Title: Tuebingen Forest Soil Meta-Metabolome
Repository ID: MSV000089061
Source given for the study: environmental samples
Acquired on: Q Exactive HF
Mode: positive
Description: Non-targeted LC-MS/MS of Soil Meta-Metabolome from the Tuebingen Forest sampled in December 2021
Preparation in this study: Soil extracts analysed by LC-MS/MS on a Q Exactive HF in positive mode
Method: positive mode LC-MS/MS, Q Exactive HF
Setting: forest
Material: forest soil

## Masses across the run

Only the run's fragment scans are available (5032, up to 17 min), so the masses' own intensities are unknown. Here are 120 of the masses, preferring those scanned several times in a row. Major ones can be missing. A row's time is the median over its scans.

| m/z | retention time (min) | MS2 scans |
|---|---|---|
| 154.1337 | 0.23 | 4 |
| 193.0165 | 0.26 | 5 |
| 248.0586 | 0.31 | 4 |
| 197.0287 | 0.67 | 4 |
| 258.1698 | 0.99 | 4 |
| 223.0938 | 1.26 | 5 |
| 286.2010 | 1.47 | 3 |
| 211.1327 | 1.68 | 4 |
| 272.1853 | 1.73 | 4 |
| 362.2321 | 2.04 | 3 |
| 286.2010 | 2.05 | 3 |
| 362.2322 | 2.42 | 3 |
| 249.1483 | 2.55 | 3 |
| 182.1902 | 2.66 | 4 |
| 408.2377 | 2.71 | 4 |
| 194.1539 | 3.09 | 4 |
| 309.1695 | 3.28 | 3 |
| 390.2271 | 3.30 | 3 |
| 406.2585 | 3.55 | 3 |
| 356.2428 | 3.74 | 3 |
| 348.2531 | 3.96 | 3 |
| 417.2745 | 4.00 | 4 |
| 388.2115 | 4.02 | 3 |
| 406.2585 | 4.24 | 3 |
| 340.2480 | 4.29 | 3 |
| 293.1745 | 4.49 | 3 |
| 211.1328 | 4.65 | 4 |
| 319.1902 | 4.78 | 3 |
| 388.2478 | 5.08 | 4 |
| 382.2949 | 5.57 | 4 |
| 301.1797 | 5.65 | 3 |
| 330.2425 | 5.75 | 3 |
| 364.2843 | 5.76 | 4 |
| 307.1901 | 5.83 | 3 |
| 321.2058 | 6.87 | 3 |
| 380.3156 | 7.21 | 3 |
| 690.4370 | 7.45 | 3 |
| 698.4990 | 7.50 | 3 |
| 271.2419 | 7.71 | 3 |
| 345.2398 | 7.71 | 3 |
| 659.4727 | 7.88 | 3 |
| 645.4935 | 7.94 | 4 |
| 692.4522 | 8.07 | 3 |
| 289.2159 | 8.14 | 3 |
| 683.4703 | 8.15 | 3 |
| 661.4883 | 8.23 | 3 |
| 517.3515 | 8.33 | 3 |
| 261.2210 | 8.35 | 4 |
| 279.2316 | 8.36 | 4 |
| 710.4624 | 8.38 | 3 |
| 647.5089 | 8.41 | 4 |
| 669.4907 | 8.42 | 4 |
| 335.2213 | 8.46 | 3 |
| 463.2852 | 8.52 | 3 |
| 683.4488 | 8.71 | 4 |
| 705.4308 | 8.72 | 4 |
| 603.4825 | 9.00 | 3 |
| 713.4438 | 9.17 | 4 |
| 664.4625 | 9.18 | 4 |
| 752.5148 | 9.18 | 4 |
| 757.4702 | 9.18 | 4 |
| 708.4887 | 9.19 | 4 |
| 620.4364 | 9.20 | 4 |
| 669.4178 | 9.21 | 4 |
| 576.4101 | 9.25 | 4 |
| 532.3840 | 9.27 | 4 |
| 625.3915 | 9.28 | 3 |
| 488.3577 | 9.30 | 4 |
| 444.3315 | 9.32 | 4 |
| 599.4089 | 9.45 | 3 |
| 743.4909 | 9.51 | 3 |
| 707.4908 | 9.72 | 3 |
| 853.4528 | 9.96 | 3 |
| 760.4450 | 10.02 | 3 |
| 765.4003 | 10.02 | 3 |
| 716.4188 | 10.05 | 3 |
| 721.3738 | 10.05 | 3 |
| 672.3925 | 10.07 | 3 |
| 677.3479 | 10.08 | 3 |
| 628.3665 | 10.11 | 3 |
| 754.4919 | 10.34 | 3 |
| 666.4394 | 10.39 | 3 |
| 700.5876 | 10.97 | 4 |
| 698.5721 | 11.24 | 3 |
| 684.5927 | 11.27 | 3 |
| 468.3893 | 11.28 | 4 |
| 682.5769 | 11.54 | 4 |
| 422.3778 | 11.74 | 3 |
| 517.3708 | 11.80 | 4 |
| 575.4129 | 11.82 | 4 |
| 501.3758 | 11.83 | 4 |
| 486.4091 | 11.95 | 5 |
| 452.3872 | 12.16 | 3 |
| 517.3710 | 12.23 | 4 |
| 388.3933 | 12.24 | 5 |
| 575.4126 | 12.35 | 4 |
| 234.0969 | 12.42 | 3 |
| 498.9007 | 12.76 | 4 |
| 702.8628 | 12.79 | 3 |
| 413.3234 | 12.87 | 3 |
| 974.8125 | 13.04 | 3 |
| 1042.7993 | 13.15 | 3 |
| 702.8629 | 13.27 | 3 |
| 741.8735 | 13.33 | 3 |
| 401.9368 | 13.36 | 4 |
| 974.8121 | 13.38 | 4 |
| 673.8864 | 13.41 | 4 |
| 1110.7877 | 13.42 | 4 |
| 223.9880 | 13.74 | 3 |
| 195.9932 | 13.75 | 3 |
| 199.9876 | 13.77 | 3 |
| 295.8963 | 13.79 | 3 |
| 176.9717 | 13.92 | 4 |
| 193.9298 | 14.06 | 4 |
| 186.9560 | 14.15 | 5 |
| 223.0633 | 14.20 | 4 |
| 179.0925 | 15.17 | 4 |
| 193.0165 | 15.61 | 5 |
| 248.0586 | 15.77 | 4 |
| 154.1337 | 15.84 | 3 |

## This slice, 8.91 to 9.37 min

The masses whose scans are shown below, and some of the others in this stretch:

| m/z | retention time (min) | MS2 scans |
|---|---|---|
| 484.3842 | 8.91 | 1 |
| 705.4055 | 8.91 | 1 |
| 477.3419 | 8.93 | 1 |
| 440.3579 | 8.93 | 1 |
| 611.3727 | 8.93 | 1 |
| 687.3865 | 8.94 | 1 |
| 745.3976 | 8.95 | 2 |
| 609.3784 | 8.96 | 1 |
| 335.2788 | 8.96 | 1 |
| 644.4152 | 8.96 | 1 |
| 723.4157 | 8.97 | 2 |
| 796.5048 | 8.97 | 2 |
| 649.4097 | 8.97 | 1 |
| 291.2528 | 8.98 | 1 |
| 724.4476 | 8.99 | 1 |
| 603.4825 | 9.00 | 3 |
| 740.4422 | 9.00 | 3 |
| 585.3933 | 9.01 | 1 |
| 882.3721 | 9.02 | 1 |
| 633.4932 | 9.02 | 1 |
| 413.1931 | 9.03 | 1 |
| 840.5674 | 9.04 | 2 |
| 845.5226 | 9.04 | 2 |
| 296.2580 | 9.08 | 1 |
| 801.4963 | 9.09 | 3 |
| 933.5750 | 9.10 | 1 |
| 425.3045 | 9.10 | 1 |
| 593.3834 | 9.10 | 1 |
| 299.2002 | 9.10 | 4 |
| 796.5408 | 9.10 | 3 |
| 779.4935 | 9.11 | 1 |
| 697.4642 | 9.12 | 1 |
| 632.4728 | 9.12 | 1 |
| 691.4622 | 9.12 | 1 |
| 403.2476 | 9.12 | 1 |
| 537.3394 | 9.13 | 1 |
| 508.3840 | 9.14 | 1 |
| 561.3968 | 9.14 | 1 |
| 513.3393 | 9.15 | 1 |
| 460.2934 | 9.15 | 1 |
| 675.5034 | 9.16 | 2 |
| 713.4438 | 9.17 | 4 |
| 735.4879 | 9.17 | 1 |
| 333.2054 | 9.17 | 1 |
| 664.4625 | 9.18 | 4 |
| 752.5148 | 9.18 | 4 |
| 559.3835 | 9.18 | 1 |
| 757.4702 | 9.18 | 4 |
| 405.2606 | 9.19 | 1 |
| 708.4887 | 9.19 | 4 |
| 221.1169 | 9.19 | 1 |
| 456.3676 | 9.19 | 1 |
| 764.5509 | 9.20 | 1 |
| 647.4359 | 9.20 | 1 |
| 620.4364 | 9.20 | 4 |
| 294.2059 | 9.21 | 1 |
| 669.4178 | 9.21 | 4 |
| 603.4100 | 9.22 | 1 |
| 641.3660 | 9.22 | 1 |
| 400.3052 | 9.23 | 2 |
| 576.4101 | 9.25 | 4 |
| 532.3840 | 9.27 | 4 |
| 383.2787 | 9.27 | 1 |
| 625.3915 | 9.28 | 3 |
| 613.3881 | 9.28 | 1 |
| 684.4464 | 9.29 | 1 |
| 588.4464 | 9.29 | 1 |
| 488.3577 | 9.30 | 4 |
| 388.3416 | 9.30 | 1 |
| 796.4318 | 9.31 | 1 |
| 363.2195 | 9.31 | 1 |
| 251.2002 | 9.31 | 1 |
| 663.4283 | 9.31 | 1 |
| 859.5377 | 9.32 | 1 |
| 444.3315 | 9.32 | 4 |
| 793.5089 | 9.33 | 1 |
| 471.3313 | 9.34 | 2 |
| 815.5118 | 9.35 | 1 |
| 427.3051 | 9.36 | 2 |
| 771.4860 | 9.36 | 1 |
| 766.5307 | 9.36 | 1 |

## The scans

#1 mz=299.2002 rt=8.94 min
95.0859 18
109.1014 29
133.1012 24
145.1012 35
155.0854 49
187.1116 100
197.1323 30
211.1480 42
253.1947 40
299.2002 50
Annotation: Ion formula C20H27O2+; adduct and structure open. Confidence 1.00.
Fragment ions: m/z 95.0859 C7H11+ | m/z 109.1014 C8H13+ | m/z 155.0854 C12H11+ | m/z 187.1116 C13H15O+ | m/z 197.1323 C15H17+ | m/z 211.1480 C16H19+ | m/z 253.1947 C19H25+ | m/z 299.2002 C20H27O2+ (precursor)

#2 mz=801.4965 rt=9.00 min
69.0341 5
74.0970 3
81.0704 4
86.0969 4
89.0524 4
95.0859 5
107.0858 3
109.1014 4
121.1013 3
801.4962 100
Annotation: Low-mass fragments fit 109.1014 C8H13+, 107.0858 C8H11+, 95.0859 C7H11+, 86.0969 C5H12N+, 81.0704 C6H9+, 74.0970 C4H12N+. Possible markers: 86.0969 (leucine or isoleucine immonium).

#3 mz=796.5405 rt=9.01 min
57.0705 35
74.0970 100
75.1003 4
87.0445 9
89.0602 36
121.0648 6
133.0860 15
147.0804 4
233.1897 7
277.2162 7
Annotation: Best ion formula, uncertain: C40H78NO14+. Confidence 0.76.
Fragment ions: m/z 57.0705 C4H9+ | m/z 87.0445 C4H7O2+ | m/z 89.0602 C4H9O2+ | m/z 121.0648 C8H9O+ | m/z 233.1897 C16H25O+ | m/z 277.2162 C18H29O2+

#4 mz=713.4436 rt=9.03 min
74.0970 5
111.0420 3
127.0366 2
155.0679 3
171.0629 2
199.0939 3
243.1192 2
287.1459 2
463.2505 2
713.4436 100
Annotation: Ion formula C36H66NaO12+; adduct and structure open. Confidence 0.97. Class: Benzene and substituted derivatives. This ion alone may not settle the call.
Fragment ions: m/z 111.0420 C4H8NaO2+ | m/z 127.0366 C4H8NaO3+ | m/z 155.0679 C6H12NaO3+ | m/z 171.0629 C6H12NaO4+ | m/z 199.0939 C8H16NaO4+ | m/z 287.1459 C12H24NaO6+ | m/z 713.4436 C36H66NaO12+ (precursor)

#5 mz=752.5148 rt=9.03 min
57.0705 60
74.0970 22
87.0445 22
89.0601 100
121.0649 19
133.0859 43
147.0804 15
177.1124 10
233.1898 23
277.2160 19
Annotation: Ion formula C38H74NO13+; adduct and structure open. Confidence 0.99. Class: Benzene and substituted derivatives.
Fragment ions: m/z 57.0705 C4H9+ | m/z 87.0445 C4H7O2+ | m/z 89.0601 C4H9O2+ | m/z 121.0649 C8H9O+ | m/z 177.1124 C8H17O4+ | m/z 233.1898 C16H25O+ | m/z 277.2160 C18H29O2+

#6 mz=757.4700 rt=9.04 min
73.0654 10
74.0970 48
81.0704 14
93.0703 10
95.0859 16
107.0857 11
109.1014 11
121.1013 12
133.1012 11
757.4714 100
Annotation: Low-mass fragments fit 109.1014 C8H13+, 107.0857 C8H11+, 95.0859 C7H11+, 93.0703 C7H9+, 81.0704 C6H9+.

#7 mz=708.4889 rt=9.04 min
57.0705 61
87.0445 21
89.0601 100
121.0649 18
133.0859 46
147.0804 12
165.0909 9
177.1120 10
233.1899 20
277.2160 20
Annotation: Likely Octoxynol-11, CC(C)(C)CC(C)(C)c1ccc(OCCOCCOCCOCCOCCOCCOCCOCCOCCOCCOCCO)cc1 (C36H66O12, [M+NH4]+). Confidence 0.75. Class: Benzene and substituted derivatives.
Candidates for C36H66O12 [M+NH4]+, with the chance of each: 75% Octoxynol-11, CC(C)(C)CC(C)(C)c1ccc(OCCOCCOCCOCCOCCOCCOCCOCCOCCOCCOCCO)cc1 | 3% CCCCCCCCc1ccc(OCCOCCOCCOCCOCCOCCOCCOCCOCCOCCOCCO)cc1 | 22% other
Fragment ions: m/z 57.0705 C4H9+ from *C(C)(C)C | m/z 87.0445 C4H7O2+ | m/z 89.0601 C4H9O2+ from *CCOCCO | m/z 121.0649 C8H9O+ | m/z 165.0909 C10H13O2+ | m/z 177.1120 C8H17O4+ from *CCOCCOCCOCCO | m/z 233.1899 C16H25O+ from *CCOc1ccc(C(C)(C)CC(C)(C)C)cc1 | m/z 277.2160 C18H29O2+ from *CCOCCOc1ccc(C(C)(C)CC(C)(C)C)cc1

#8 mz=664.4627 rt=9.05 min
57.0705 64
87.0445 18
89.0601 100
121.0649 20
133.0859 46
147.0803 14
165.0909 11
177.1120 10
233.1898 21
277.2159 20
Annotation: C34H66NO11+; most likely C34H62O11 as [M+NH4]+. No structure assigned. Confidence 0.97.
Candidates for C34H62O11 [M+NH4]+, with the chance of each: 48% Oxtoxynol-10, CC(C)(C)CC(C)(C)c1ccc(OCCOCCOCCOCCOCCOCCOCCOCCOCCOCCO)cc1 | 10% CCCCCCCCc1ccc(OCCOCCOCCOCCOCCOCCOCCOCCOCCOCCO)cc1 | 42% other
Fragment ions: m/z 57.0705 C4H9+ | m/z 87.0445 C4H7O2+ | m/z 89.0601 C4H9O2+ | m/z 121.0649 C8H9O+ | m/z 165.0909 C10H13O2+ | m/z 177.1120 C8H17O4+ | m/z 233.1898 C16H25O+ | m/z 277.2159 C18H29O2+

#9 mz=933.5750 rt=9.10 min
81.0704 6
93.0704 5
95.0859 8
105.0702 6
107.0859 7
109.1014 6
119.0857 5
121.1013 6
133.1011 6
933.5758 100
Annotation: C46H86NaO17+; most likely C46H86O17 as [M+Na]+. No structure assigned. This ion alone may not settle the call. Confidence 0.72.
Fragment ions: m/z 81.0704 C6H9+ | m/z 93.0704 C7H9+ | m/z 95.0859 C7H11+ | m/z 105.0702 C8H9+ | m/z 107.0859 C8H11+ | m/z 109.1014 C8H13+ | m/z 119.0857 C9H11+ | m/z 933.5758 C46H86NaO17+ (precursor)

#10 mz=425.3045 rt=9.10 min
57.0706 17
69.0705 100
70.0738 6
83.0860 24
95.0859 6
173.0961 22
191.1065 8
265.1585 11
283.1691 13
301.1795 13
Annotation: Ion formula C28H41O3+; adduct and structure open. Confidence 1.00.
Fragment ions: m/z 57.0706 C4H9+ | m/z 69.0705 C5H9+ | m/z 83.0860 C6H11+ | m/z 95.0859 C7H11+ | m/z 173.0961 C12H13O+ | m/z 191.1065 C12H15O2+ | m/z 265.1585 C19H21O+ | m/z 283.1691 C19H23O2+ | m/z 301.1795 C19H25O3+

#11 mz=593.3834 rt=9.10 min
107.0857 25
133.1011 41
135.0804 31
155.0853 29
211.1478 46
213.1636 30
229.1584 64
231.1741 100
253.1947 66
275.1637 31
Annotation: Low-mass fragments fit 155.0853 C12H11+, 135.0804 C9H11O+, 107.0857 C8H11+.

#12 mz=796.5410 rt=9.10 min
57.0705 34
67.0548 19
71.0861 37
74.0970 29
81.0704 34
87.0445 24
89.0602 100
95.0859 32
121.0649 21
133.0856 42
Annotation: Best ion formula, uncertain: C40H78NO14+. A better scan would help confirm this. Confidence 0.75.
Fragment ions: m/z 57.0705 C4H9+ | m/z 67.0548 C5H7+ | m/z 71.0861 C5H11+ | m/z 81.0704 C6H9+ | m/z 87.0445 C4H7O2+ | m/z 89.0602 C4H9O2+ | m/z 95.0859 C7H11+ | m/z 121.0649 C8H9O+

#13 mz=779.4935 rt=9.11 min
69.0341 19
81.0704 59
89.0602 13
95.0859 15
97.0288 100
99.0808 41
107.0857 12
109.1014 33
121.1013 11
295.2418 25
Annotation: Ion formula C43H71O12+; adduct and structure open. Confidence 0.94.
Fragment ions: m/z 69.0341 C4H5O+ | m/z 81.0704 C6H9+ | m/z 95.0859 C7H11+ | m/z 97.0288 C5H5O2+ | m/z 99.0808 C6H11O+ | m/z 107.0857 C8H11+ | m/z 109.1014 C8H13+ | m/z 295.2418 C22H31+

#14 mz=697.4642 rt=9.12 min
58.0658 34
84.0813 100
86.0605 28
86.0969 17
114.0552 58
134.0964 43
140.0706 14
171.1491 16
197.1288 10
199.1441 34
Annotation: Low-mass fragments fit 171.1491 C9H19N2O+, 140.0706 C7H10NO2+, 134.0964 C9H12N+, 114.0552 C5H8NO2+, 86.0969 C5H12N+, 86.0605 C4H8NO+, 84.0813 C5H10N+. Possible markers: 86.0969 (leucine or isoleucine immonium), 84.0813 (lysine or pipecolate immonium).

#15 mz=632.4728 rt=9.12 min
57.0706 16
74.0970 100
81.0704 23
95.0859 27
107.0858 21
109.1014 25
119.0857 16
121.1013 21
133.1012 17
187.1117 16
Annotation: Candidate ion formulas, none certain: C34H66NO9+, score 0.75. If C34H66NO9+: assigned ions: 187.1117 C13H15O+, 119.0857 C9H11+, 109.1014 C8H13+, 107.0858 C8H11+, 95.0859 C7H11+, 81.0704 C6H9+, 57.0706 C4H9+.

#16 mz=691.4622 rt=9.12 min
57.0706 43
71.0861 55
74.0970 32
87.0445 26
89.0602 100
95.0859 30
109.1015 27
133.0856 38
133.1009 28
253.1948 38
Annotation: Comes out with scan 7, and the two masses fit one molecule, C36H66O12, as [M+NH4]+ there and [M+H]+ here. Going by this scan only: Low-mass fragments fit 109.1015 C8H13+, 95.0859 C7H11+, 89.0602 C4H9O2+, 87.0445 C4H7O2+, 74.0970 C4H12N+. Possible markers: 89.0602 (polyethylene glycol unit).

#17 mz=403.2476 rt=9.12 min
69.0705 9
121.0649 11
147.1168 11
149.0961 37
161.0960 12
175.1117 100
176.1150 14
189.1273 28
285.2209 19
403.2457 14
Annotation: C24H35O5+; most likely C24H34O5 as [M+H]+. No structure assigned. Confidence 0.77.
Fragment ions: m/z 69.0705 C5H9+ | m/z 121.0649 C8H9O+ | m/z 161.0960 C11H13O+ | m/z 175.1117 C12H15O+ | m/z 189.1273 C13H17O+ | m/z 285.2209 C20H29O+ | m/z 403.2457 C24H35O5+ (precursor)

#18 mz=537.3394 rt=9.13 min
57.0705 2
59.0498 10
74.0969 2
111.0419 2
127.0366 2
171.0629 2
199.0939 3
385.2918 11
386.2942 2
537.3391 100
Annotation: Likely CC(C)(C)CC(C)(C)c1ccc(OCCOCCOCCOCCOCCOCCOCCO)cc1 (C28H50O8, [M+Na]+). Confidence 0.73. Class: Benzene and substituted derivatives. This ion alone may not settle the call.
Fragment ions: m/z 57.0705 C4H9+ from *C(C)(C)C | m/z 59.0498 C3H7O+ | m/z 111.0419 C4H8NaO2+ | m/z 127.0366 C4H8NaO3+ | m/z 171.0629 C6H12NaO4+ | m/z 199.0939 C8H16NaO4+ | m/z 385.2918 C20H42NaO5+ | m/z 537.3391 C28H50NaO8+ (precursor)

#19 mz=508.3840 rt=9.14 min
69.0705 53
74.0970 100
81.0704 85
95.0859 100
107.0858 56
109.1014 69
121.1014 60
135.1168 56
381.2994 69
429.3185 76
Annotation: Low-mass fragments fit 109.1014 C8H13+, 107.0858 C8H11+, 95.0859 C7H11+, 81.0704 C6H9+.

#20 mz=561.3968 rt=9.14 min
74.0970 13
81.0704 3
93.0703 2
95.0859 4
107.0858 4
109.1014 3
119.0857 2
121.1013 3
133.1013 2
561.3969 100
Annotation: Low-mass fragments fit 119.0857 C9H11+, 109.1014 C8H13+, 107.0858 C8H11+, 95.0859 C7H11+, 93.0703 C7H9+, 81.0704 C6H9+, 74.0970 C4H12N+.

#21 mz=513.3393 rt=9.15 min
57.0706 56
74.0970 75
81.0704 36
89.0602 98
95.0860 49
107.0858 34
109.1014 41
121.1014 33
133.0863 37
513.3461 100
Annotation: Low-mass fragments fit 109.1014 C8H13+, 107.0858 C8H11+, 95.0860 C7H11+, 89.0602 C4H9O2+, 81.0704 C6H9+. Possible markers: 89.0602 (polyethylene glycol unit).

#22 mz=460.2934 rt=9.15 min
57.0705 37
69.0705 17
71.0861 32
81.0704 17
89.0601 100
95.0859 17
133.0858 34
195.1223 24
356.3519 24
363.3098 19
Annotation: Low-mass fragments fit 95.0859 C7H11+, 89.0601 C4H9O2+, 81.0704 C6H9+, 71.0861 C5H11+. Possible markers: 89.0601 (polyethylene glycol unit).

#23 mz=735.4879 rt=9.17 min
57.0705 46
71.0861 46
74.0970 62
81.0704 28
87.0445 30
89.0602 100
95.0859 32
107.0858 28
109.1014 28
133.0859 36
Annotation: Low-mass fragments fit 109.1014 C8H13+, 107.0858 C8H11+, 95.0859 C7H11+, 89.0602 C4H9O2+, 87.0445 C4H7O2+, 81.0704 C6H9+, 74.0970 C4H12N+. Possible markers: 89.0602 (polyethylene glycol unit).

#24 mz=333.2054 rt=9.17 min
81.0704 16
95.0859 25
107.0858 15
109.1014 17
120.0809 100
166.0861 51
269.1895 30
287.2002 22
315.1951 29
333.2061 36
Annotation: Neutral losses: H2O to 315.1951, CH2O2 to 287.2002, CH2O2 + H2O to 269.1895. Low-mass fragments fit 120.0809 C8H10N+, 109.1014 C8H13+, 107.0858 C8H11+, 95.0859 C7H11+, 81.0704 C6H9+. Possible markers: 120.0809 (phenylalanine immonium).

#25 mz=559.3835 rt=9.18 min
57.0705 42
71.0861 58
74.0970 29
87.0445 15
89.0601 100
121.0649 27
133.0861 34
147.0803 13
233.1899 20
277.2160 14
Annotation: [M+H]+ of C30H54O9; best candidate, uncertain: Anapoe-X-114, CC(C)(C)CC(C)(C)c1ccc(OCCOCCOCCOCCOCCOCCOCCOCCO)cc1. Confidence 0.65. Class: Benzene and substituted derivatives.
Candidates for C30H54O9 [M+H]+, with the chance of each: 65% Anapoe-X-114, CC(C)(C)CC(C)(C)c1ccc(OCCOCCOCCOCCOCCOCCOCCOCCO)cc1 | 35% other
Fragment ions: m/z 57.0705 C4H9+ | m/z 71.0861 C5H11+ | m/z 87.0445 C4H7O2+ | m/z 89.0601 C4H9O2+ | m/z 121.0649 C8H9O+ | m/z 233.1899 C16H25O+ | m/z 277.2160 C18H29O2+

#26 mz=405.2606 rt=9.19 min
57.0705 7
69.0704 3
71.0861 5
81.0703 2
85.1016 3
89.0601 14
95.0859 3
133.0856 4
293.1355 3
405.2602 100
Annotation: Best ion formula, uncertain: C22H38NaO5+. Confidence 0.84.
Fragment ions: m/z 57.0705 C4H9+ | m/z 69.0704 C5H9+ | m/z 71.0861 C5H11+ | m/z 81.0703 C6H9+ | m/z 85.1016 C6H13+ | m/z 95.0859 C7H11+ | m/z 293.1355 C14H22NaO5+ | m/z 405.2602 C22H38NaO5+ (precursor)

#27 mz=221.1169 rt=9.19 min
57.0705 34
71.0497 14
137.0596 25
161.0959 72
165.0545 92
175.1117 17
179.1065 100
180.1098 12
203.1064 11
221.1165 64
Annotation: Ion formula C13H17O3+; adduct and structure open. Confidence 1.00.
Fragment ions: m/z 57.0705 C4H9+ | m/z 71.0497 C4H7O+ | m/z 137.0596 C8H9O2+ | m/z 161.0959 C11H13O+ | m/z 165.0545 C9H9O3+ | m/z 175.1117 C12H15O+ | m/z 179.1065 C11H15O2+ | m/z 203.1064 C13H15O2+ | m/z 221.1165 C13H17O3+ (precursor)

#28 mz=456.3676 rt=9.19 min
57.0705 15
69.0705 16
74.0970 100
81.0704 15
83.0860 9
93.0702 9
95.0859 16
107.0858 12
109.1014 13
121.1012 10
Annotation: Ion formula C26H50NO5+; adduct and structure open. Confidence 0.94.
Fragment ions: m/z 57.0705 C4H9+ | m/z 69.0705 C5H9+ | m/z 81.0704 C6H9+ | m/z 83.0860 C6H11+ | m/z 93.0702 C7H9+ | m/z 95.0859 C7H11+ | m/z 107.0858 C8H11+ | m/z 109.1014 C8H13+

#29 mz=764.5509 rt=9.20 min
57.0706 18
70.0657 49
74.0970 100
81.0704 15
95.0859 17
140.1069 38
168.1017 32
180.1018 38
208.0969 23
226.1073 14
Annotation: Low-mass fragments fit 140.1069 C8H14NO+, 95.0859 C7H11+, 81.0704 C6H9+, 74.0970 C4H12N+.

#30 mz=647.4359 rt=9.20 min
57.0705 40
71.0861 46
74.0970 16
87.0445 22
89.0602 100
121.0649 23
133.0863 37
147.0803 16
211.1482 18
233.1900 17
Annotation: Elutes with scan 8, and together they fit one molecule, C34H62O11, as [M+NH4]+ there and [M+H]+ here. So this ion is probably C34H63O11+.
Fragment ions: m/z 57.0705 C4H9+ | m/z 71.0861 C5H11+ | m/z 87.0445 C4H7O2+ | m/z 89.0602 C4H9O2+ | m/z 121.0649 C8H9O+ | m/z 211.1482 C16H19+ | m/z 233.1900 C16H25O+

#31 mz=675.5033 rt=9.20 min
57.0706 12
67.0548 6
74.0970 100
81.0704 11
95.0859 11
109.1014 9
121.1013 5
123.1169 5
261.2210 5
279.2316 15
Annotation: Low-mass fragments fit 109.1014 C8H13+, 95.0859 C7H11+, 81.0704 C6H9+, 74.0970 C4H12N+.

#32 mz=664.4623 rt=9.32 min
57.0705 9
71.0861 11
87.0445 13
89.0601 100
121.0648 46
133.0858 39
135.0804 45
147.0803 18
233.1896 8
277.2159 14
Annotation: C34H66NO11+; most likely C34H62O11 as [M+NH4]+. No structure assigned. Confidence 0.91.
Candidates for C34H62O11 [M+NH4]+, with the chance of each: 48% Oxtoxynol-10, CC(C)(C)CC(C)(C)c1ccc(OCCOCCOCCOCCOCCOCCOCCOCCOCCOCCO)cc1 | 10% CCCCCCCCc1ccc(OCCOCCOCCOCCOCCOCCOCCOCCOCCOCCO)cc1 | 42% other
Fragment ions: m/z 57.0705 C4H9+ | m/z 71.0861 C5H11+ | m/z 87.0445 C4H7O2+ | m/z 89.0601 C4H9O2+ | m/z 121.0648 C8H9O+ | m/z 135.0804 C9H11O+ | m/z 233.1896 C16H25O+ | m/z 277.2159 C18H29O2+

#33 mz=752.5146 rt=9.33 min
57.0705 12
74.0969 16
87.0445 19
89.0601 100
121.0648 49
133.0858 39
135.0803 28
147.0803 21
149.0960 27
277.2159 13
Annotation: [M+NH4]+ of C38H70O13; best candidate, uncertain: CC(C)(C)CC(C)(C)c1ccc(OCCOCCOCCOCCOCCOCCOCCOCCOCCOCCOCCOCCO)cc1. Confidence 0.69. Class: Benzene and substituted derivatives. A better scan would help confirm this.
Candidates for C38H70O13 [M+NH4]+, with the chance of each: 69% CC(C)(C)CC(C)(C)c1ccc(OCCOCCOCCOCCOCCOCCOCCOCCOCCOCCOCCOCCO)cc1 | 3% CCCCCCCCc1ccc(OCCOCCOCCOCCOCCOCCOCCOCCOCCOCCOCCOCCO)cc1 | 28% other
Fragment ions: m/z 57.0705 C4H9+ | m/z 87.0445 C4H7O2+ | m/z 89.0601 C4H9O2+ | m/z 121.0648 C8H9O+ | m/z 135.0803 C9H11O+ | m/z 277.2159 C18H29O2+

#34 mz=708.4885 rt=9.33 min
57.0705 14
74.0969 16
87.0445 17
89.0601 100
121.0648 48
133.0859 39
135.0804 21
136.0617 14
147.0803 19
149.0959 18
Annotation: [M+NH4]+ of C36H66O12; best candidate, uncertain: Octoxynol-11, CC(C)(C)CC(C)(C)c1ccc(OCCOCCOCCOCCOCCOCCOCCOCCOCCOCCOCCO)cc1. Confidence 0.51.
Candidates for C36H66O12 [M+NH4]+, with the chance of each: 51% Octoxynol-11, CC(C)(C)CC(C)(C)c1ccc(OCCOCCOCCOCCOCCOCCOCCOCCOCCOCCOCCO)cc1 | 8% CCCCCCCCc1ccc(OCCOCCOCCOCCOCCOCCOCCOCCOCCOCCOCCO)cc1 | 41% other
Fragment ions: m/z 57.0705 C4H9+ | m/z 87.0445 C4H7O2+ | m/z 89.0601 C4H9O2+ | m/z 121.0648 C8H9O+ | m/z 135.0804 C9H11O+

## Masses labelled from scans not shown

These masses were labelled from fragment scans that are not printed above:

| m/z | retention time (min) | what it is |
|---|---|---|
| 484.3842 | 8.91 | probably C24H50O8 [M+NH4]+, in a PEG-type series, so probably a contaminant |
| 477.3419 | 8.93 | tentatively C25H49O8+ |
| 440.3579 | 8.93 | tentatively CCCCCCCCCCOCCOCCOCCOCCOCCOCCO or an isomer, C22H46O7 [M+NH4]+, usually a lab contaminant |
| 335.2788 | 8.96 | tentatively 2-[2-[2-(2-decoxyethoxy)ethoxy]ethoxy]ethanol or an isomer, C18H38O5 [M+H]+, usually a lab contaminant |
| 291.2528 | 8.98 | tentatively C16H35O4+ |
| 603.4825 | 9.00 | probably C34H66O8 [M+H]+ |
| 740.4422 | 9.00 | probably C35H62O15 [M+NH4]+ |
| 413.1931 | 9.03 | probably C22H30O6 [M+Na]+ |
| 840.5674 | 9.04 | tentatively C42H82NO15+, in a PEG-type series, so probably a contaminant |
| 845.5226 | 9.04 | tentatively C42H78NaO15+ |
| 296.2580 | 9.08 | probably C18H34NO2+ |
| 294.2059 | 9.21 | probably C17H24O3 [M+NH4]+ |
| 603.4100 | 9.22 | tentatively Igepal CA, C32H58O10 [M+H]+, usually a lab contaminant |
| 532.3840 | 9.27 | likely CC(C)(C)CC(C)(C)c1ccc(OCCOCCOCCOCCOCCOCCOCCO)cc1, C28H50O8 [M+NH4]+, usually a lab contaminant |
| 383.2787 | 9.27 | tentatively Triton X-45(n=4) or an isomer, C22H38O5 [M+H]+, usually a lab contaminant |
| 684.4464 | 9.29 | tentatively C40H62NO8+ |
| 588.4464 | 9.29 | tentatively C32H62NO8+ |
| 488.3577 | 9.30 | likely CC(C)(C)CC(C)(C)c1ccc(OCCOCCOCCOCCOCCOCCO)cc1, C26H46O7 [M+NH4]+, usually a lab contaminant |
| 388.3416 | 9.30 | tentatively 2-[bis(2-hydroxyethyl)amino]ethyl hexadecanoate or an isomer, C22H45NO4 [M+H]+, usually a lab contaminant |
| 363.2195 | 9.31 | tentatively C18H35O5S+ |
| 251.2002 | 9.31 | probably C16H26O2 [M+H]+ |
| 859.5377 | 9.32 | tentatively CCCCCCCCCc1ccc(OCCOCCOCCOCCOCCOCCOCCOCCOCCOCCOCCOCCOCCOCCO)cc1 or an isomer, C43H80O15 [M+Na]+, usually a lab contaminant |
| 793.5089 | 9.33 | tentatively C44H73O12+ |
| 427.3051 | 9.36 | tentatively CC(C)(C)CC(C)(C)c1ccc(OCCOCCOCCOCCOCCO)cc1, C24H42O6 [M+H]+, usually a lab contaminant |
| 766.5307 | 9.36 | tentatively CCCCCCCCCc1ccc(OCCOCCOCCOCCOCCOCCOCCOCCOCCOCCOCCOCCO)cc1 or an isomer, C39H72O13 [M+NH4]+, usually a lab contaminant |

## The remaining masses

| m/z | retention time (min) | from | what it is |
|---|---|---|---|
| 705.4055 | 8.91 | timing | probably [M+H-H2O]+ of the molecule that gives 740.4422 (C35H62O15) |
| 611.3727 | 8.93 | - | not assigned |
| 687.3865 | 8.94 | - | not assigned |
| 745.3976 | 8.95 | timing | probably [M+Na]+ of the molecule that gives 740.4422 (C35H62O15) |
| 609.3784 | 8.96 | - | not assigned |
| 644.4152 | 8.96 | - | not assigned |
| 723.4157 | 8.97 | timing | probably [M+H]+ of the molecule that gives 740.4422 (C35H62O15) |
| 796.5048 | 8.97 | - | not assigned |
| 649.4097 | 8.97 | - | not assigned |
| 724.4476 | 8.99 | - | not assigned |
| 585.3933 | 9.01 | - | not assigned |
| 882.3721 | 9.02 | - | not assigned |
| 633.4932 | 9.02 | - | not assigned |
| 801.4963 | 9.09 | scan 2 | not assigned |
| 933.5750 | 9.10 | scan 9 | probably C46H86O17 [M+Na]+ |
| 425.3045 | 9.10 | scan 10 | C28H41O3+ |
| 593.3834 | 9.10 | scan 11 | not assigned |
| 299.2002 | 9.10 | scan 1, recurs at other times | C20H27O2+ (perhaps background, or a peak's tail) |
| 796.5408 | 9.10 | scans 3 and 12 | tentatively C40H78NO14+, in a PEG-type series, so probably a contaminant |
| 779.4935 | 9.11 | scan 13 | C43H71O12+ |
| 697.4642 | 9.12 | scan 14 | not assigned |
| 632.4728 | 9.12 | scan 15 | not assigned |
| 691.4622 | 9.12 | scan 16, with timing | probably [M+H]+ of the molecule that gives 708.4887 (likely Octoxynol-11), usually a lab contaminant |
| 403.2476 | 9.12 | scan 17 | probably C24H34O5 [M+H]+ |
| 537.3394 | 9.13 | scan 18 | likely CC(C)(C)CC(C)(C)c1ccc(OCCOCCOCCOCCOCCOCCOCCO)cc1, C28H50O8 [M+Na]+, usually a lab contaminant |
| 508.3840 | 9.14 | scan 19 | not assigned |
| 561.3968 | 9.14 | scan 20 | not assigned |
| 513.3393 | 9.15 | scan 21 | not assigned |
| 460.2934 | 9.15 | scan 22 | not assigned |
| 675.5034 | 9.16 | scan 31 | not assigned |
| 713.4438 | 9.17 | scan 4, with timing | probably [M+Na]+ of the molecule that gives 708.4887 (likely Octoxynol-11), usually a lab contaminant |
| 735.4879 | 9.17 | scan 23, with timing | probably [M+H]+ of the molecule that gives 752.5148 (C38H70O13), usually a lab contaminant |
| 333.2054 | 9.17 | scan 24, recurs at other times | not assigned (perhaps background, or a peak's tail) |
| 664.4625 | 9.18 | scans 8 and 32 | probably C34H62O11 [M+NH4]+, in a PEG-type series, so probably a contaminant |
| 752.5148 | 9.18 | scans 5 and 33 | tentatively CC(C)(C)CC(C)(C)c1ccc(OCCOCCOCCOCCOCCOCCOCCOCCOCCOCCOCCOCCO)cc1, C38H70O13 [M+NH4]+, usually a lab contaminant |
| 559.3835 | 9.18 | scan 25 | tentatively Anapoe-X-114, C30H54O9 [M+H]+, usually a lab contaminant |
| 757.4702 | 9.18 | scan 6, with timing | probably [M+Na]+ of the molecule that gives 752.5148 (C38H70O13), usually a lab contaminant |
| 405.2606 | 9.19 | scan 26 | tentatively C22H38NaO5+ |
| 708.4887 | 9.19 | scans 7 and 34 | likely Octoxynol-11, C36H66O12 [M+NH4]+, usually a lab contaminant |
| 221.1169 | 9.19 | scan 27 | C13H17O3+ |
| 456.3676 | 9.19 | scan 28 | C26H50NO5+ |
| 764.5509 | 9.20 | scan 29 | not assigned |
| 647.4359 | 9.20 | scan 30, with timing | probably [M+H]+ of the molecule that gives 664.4625 (C34H62O11), in a PEG-type series, so probably a contaminant |
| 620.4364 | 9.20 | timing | probably [M+NH4]+ of the molecule that gives 603.4100 (tentatively Igepal CA), usually a lab contaminant |
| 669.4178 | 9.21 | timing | probably [M+Na]+ of the molecule that gives 664.4625 (C34H62O11), in a PEG-type series, so probably a contaminant |
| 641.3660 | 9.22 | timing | probably [M+K]+ of the molecule that gives 603.4100 (tentatively Igepal CA), usually a lab contaminant |
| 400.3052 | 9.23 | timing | probably [M+NH4]+ of the molecule that gives 383.2787 (tentatively Triton X-45(n=4) or an isomer), usually a lab contaminant |
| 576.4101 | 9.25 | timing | probably [M+NH4]+ of the molecule that gives 559.3835 (tentatively Anapoe-X-114), usually a lab contaminant |
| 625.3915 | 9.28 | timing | probably [M+Na]+ of the molecule that gives 603.4100 (tentatively Igepal CA), usually a lab contaminant |
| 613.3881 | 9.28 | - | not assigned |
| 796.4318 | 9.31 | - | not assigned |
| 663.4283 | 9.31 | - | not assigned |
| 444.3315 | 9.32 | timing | probably [M+NH4]+ of the molecule that gives 427.3051 (tentatively CC(C)(C)CC(C)(C)c1ccc(OCCOCCOCCOCCOCCO)cc1), usually a lab contaminant |
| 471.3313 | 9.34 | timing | probably [M+H]+ of the molecule that gives 488.3577 (C26H46O7), usually a lab contaminant |
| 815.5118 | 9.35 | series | likely a PEG-type polymer or detergent, one of a series with steps of C2H4O |
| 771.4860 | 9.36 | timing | probably [M+Na]+ of the molecule that gives 766.5307 (C39H72O13), usually a lab contaminant |

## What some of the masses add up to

- At 9.00 min, 4 masses probably come from one molecule, C35H62O15: 740.4422 [M+NH4]+, 723.4157 [M+H]+, 745.3976 [M+Na]+ and 705.4055 [M+H-H2O]+.
- At 9.18 min, 3 masses probably come from one molecule, C34H62O11, in a PEG-type series, so probably a contaminant: 664.4625 [M+NH4]+, 647.4359 [M+H]+ and 669.4178 [M+Na]+.
- At 9.18 min, 3 masses probably come from one molecule, tentatively CC(C)(C)CC(C)(C)c1ccc(OCCOCCOCCOCCOCCOCCOCCOCCOCCOCCOCCOCCO)cc1 (C38H70O13), usually a lab contaminant: 752.5148 [M+NH4]+, 735.4879 [M+H]+ and 757.4702 [M+Na]+.
- At 9.18 min, 2 masses probably come from one molecule, tentatively Anapoe-X-114 (C30H54O9), usually a lab contaminant: 559.3835 [M+H]+ and 576.4101 [M+NH4]+.
- At 9.19 min, 3 masses probably come from one molecule, likely Octoxynol-11 (C36H66O12), usually a lab contaminant: 708.4887 [M+NH4]+, 691.4622 [M+H]+ and 713.4438 [M+Na]+.
- At 9.22 min, 4 masses probably come from one molecule, tentatively Igepal CA (C32H58O10), usually a lab contaminant: 603.4100 [M+H]+, 625.3915 [M+Na]+, 620.4364 [M+NH4]+ and 641.3660 [M+K]+.
- At 9.27 min, 2 masses probably come from one molecule, tentatively Triton X-45(n=4) or an isomer (C22H38O5), usually a lab contaminant: 383.2787 [M+H]+ and 400.3052 [M+NH4]+.
- At 9.30 min, 2 masses probably come from one molecule, likely CC(C)(C)CC(C)(C)c1ccc(OCCOCCOCCOCCOCCOCCO)cc1 (C26H46O7), usually a lab contaminant: 488.3577 [M+NH4]+ and 471.3313 [M+H]+.
- At 9.36 min, 2 masses probably come from one molecule, tentatively CC(C)(C)CC(C)(C)c1ccc(OCCOCCOCCOCCOCCO)cc1 (C24H42O6), usually a lab contaminant: 427.3051 [M+H]+ and 444.3315 [M+NH4]+.
- At 9.36 min, 2 masses probably come from one molecule, tentatively CCCCCCCCCc1ccc(OCCOCCOCCOCCOCCOCCOCCOCCOCCOCCOCCOCCO)cc1 or an isomer (C39H72O13), usually a lab contaminant: 766.5307 [M+NH4]+ and 771.4860 [M+Na]+.